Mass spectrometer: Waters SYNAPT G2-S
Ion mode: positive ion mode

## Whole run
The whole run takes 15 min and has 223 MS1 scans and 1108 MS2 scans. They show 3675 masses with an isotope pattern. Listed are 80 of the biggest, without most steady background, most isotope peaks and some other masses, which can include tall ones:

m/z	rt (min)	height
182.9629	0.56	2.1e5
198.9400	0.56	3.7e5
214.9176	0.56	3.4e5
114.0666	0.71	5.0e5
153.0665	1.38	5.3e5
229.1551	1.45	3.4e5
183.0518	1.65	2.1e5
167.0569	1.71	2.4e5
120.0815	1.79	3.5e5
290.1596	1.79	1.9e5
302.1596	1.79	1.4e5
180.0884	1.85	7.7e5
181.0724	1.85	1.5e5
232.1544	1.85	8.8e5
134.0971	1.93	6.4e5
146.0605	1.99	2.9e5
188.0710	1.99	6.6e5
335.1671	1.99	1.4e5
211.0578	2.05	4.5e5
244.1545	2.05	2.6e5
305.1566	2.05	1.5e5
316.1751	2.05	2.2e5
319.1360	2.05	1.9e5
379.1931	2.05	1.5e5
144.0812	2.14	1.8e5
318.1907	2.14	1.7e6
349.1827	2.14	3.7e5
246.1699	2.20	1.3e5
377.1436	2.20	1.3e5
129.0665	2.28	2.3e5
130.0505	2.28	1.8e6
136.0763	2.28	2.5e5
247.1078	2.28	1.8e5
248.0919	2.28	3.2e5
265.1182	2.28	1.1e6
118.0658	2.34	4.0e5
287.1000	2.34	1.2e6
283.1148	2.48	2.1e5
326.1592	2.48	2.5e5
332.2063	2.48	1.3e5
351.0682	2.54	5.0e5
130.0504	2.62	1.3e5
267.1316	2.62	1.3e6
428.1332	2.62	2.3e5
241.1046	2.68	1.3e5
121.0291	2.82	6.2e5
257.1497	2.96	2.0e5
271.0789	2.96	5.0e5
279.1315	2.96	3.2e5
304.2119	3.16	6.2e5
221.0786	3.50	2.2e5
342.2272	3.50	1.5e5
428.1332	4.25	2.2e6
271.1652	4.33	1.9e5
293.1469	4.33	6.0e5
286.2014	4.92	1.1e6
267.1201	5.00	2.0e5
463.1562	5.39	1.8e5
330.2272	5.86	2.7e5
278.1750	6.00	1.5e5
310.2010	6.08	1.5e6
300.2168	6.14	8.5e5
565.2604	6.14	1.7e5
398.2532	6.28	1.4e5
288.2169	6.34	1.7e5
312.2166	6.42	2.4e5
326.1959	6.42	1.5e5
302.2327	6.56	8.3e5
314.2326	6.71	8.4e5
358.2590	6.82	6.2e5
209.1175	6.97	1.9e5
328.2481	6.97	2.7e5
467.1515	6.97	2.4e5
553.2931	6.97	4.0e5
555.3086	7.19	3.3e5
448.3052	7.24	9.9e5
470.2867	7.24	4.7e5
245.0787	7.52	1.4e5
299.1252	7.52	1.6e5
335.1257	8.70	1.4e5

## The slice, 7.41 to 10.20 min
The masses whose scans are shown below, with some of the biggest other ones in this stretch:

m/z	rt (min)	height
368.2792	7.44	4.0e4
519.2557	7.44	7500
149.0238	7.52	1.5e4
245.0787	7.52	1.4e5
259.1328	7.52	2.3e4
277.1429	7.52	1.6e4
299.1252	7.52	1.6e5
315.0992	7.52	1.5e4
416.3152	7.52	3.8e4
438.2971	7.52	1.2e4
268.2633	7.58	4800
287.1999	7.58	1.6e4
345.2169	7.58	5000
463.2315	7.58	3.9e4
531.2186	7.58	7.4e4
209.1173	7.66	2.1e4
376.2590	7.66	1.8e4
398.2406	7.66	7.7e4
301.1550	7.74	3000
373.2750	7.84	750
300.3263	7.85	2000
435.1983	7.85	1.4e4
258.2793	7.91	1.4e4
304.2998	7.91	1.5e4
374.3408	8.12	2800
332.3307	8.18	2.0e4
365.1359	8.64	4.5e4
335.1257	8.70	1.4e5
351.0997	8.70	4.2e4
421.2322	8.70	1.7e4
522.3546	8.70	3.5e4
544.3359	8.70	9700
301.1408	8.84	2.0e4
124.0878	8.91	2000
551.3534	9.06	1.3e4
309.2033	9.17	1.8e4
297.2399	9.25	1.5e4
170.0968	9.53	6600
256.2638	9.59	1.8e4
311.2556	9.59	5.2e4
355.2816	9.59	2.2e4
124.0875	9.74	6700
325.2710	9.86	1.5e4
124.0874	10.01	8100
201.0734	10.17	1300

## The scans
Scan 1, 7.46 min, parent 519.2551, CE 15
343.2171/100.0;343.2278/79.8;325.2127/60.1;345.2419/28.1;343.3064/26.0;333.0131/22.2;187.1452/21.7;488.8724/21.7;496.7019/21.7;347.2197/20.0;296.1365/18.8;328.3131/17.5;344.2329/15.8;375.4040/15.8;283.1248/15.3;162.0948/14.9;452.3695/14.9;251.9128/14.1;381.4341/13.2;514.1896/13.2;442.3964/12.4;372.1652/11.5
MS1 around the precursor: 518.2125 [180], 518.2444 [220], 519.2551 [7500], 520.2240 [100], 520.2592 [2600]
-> The ion is C26H40NaO9+. This scan alone may not settle the call. Some main peaks are unassigned, so the spectrum may be mixed.

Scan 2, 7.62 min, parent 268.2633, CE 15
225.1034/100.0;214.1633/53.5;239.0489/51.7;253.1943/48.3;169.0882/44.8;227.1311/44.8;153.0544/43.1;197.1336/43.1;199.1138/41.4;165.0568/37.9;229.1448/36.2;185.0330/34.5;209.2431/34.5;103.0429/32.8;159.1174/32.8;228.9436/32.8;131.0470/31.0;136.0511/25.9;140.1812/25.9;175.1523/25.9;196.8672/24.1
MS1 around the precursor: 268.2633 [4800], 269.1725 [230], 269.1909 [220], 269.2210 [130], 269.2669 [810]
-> Ion formula probably C17H34NO+. Another ion of the same compound would help confirm this. Some main peaks are unassigned, so the spectrum may be mixed.

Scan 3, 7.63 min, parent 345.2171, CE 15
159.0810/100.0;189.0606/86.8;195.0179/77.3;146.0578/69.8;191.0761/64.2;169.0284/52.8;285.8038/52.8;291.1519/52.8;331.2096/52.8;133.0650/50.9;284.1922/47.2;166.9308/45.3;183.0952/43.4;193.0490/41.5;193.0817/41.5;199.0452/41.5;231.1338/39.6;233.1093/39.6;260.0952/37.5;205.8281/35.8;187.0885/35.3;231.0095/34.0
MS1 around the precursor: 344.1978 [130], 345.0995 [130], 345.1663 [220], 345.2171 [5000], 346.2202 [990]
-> Ion formula probably C20H29N2O3+. Some main peaks are unassigned, so the spectrum may be mixed.

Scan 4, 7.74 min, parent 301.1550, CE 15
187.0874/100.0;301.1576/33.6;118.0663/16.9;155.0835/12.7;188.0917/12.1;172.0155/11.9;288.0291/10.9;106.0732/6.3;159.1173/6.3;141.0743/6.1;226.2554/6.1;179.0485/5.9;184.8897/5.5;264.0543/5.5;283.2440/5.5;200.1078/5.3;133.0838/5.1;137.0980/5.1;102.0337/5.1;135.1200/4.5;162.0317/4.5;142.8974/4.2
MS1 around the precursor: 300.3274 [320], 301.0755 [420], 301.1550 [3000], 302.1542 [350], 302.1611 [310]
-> By mass alone: 159.1173 C12H15+, 118.0663 C8H8N+, 102.0337 C7H4N+. No confident formula. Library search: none.

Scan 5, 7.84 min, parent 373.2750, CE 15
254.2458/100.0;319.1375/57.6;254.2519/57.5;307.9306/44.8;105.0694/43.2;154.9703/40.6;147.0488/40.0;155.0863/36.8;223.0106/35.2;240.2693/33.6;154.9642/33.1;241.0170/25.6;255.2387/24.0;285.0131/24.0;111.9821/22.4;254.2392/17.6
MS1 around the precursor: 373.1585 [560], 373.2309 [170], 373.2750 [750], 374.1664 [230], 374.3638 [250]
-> The ion is C24H37O3+. This scan alone may not settle the call. Some main peaks are unassigned, so the spectrum may be mixed. The spectrum may be mixed.

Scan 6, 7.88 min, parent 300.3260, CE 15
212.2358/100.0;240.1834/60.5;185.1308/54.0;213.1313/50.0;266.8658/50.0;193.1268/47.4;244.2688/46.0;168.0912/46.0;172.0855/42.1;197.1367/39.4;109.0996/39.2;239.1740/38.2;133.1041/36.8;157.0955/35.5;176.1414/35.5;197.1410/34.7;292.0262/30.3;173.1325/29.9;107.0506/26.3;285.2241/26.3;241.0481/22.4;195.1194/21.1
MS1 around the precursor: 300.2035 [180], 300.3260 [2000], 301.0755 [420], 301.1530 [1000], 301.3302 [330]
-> Ion formula probably C19H42NO+. Some main peaks are unassigned, so the spectrum may be mixed.

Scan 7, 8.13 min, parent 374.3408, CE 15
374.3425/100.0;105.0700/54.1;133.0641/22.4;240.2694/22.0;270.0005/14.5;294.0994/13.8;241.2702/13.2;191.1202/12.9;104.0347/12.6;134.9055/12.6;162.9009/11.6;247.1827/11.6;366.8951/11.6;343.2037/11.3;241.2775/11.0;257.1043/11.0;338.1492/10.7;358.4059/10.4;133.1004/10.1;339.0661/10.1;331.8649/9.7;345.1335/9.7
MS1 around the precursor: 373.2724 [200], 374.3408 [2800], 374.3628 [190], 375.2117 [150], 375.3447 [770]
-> By mass alone: 105.0700 C8H9+, 104.0347 C3H6NO3+. Formula candidates: C25H44NO+, score 0.27. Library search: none.

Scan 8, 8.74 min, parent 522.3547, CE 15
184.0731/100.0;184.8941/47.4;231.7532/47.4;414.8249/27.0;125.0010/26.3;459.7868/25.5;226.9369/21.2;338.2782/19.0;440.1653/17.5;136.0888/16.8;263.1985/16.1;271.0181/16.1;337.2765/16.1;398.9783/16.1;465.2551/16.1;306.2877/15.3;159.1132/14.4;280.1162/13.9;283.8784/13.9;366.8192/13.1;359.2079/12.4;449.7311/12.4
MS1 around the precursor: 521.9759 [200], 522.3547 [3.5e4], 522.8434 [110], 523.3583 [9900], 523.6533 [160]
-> Ion formula probably C26H53NO7P+.

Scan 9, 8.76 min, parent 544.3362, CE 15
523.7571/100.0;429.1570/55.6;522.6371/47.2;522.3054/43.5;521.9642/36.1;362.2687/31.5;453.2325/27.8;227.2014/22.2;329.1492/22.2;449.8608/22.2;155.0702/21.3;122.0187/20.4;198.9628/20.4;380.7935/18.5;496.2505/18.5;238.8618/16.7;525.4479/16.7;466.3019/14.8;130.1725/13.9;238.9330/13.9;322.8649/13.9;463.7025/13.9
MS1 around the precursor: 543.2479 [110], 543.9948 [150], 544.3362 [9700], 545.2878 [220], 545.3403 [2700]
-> The ion is C26H52NNaO7P+. This scan alone may not settle the call. Some main peaks are unassigned, so the spectrum may be mixed.

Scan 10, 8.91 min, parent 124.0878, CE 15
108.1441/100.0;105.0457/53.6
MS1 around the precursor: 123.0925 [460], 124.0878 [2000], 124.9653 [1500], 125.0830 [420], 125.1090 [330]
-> The ion is C6H10N3+. This scan alone may not settle the call. Some main peaks are unassigned, so the spectrum may be mixed.

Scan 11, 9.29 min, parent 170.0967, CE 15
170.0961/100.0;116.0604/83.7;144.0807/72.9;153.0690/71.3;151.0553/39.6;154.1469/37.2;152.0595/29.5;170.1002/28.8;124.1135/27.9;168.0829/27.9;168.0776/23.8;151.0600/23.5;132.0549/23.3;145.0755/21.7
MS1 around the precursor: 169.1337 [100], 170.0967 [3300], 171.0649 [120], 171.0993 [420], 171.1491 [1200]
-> Ion formula probably C12H12N+. Some main peaks are unassigned, so the spectrum may be mixed.

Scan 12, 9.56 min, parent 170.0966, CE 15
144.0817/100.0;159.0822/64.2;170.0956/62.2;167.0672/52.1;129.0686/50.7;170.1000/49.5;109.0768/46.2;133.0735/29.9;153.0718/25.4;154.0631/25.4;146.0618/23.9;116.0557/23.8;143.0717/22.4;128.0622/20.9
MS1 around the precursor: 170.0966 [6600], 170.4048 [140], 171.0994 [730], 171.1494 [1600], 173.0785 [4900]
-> The ion is C12H12N+. This scan alone may not settle the call.

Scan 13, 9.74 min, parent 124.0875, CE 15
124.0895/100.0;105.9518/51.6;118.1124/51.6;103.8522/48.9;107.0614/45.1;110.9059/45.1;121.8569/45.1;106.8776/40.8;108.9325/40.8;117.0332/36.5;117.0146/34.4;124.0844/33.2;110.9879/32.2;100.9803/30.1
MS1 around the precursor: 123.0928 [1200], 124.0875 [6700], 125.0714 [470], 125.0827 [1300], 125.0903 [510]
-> Ion formula probably C6H10N3+. This scan alone may not settle the call. Some main peaks are unassigned, so the spectrum may be mixed.

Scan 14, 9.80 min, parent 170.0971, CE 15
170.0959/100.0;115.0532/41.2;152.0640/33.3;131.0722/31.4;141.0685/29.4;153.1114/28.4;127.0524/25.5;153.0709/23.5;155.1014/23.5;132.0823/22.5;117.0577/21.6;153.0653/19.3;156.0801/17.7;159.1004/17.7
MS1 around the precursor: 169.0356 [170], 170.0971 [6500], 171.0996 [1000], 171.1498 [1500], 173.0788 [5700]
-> The ion is C12H12N+. This scan alone may not settle the call.

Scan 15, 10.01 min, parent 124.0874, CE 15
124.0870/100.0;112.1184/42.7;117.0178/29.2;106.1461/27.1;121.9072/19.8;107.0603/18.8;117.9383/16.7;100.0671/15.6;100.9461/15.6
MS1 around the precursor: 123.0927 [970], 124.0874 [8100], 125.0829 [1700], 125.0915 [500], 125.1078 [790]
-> The ion is C6H10N3+. This scan alone may not settle the call.

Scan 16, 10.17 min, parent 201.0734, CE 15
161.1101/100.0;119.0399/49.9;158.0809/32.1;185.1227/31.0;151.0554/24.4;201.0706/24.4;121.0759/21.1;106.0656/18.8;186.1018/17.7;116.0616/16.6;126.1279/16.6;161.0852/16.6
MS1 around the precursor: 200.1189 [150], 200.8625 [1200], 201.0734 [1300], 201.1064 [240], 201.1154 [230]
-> By mass alone: 106.0656 C7H8N+. No confident formula. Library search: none. The spectrum may be mixed.

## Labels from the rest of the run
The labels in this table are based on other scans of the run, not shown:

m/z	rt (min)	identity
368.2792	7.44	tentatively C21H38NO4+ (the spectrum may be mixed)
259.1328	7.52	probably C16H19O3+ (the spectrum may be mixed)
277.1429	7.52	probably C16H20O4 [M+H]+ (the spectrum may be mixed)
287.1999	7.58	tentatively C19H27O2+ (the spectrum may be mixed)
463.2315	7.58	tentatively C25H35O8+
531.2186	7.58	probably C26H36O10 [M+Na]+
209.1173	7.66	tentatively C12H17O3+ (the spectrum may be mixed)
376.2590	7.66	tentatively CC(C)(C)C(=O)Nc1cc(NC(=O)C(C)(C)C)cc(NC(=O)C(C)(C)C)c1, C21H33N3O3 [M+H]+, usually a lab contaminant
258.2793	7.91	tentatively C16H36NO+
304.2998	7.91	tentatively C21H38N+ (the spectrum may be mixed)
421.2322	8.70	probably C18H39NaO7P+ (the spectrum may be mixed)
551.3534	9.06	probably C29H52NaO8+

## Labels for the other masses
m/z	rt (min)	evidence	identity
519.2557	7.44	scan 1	probably C26H40NaO9+ (the spectrum may be mixed)
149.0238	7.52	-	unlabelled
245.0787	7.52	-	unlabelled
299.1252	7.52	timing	probably [M+Na]+ of the molecule that gives 277.1429 (C16H20O4)
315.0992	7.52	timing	probably [M+K]+ of the molecule that gives 277.1429 (C16H20O4)
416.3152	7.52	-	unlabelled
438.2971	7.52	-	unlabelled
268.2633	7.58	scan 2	tentatively C17H34NO+ (the spectrum may be mixed)
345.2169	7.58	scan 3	tentatively C20H29N2O3+ (the spectrum may be mixed)
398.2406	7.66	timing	probably [M+Na]+ of the molecule that gives 376.2590 (C21H33N3O3), usually a lab contaminant
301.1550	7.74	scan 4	unlabelled
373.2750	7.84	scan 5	probably C24H37O3+ (the spectrum may be mixed)
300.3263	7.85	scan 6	tentatively C19H42NO+ (the spectrum may be mixed)
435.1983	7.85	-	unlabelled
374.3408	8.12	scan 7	unlabelled
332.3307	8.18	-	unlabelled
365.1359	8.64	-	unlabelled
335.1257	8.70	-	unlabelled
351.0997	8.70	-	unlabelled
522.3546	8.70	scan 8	tentatively C26H53NO7P+
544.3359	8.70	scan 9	probably C26H52NNaO7P+ (the spectrum may be mixed)
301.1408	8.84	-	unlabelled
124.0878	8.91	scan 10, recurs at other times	probably C6H10N3+ (the spectrum may be mixed) (perhaps background, or a peak's tail)
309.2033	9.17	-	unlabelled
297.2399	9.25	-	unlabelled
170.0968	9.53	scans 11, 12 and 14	tentatively C12H12N+ (the spectrum may be mixed)
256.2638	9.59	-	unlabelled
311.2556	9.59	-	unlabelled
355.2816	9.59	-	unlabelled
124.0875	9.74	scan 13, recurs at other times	tentatively C6H10N3+ (the spectrum may be mixed) (perhaps background, or a peak's tail)
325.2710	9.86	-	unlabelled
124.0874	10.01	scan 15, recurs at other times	probably C6H10N3+ (perhaps background, or a peak's tail)
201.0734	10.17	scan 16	unlabelled

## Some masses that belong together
- At 7.52 min, 3 masses probably come from one molecule, C16H20O4: 277.1429 [M+H]+, 299.1252 [M+Na]+ and 315.0992 [M+K]+.
- At 7.66 min, 2 masses probably come from one molecule, tentatively CC(C)(C)C(=O)Nc1cc(NC(=O)C(C)(C)C)cc(NC(=O)C(C)(C)C)c1 (C21H33N3O3), usually a lab contaminant: 376.2590 [M+H]+ and 398.2406 [M+Na]+.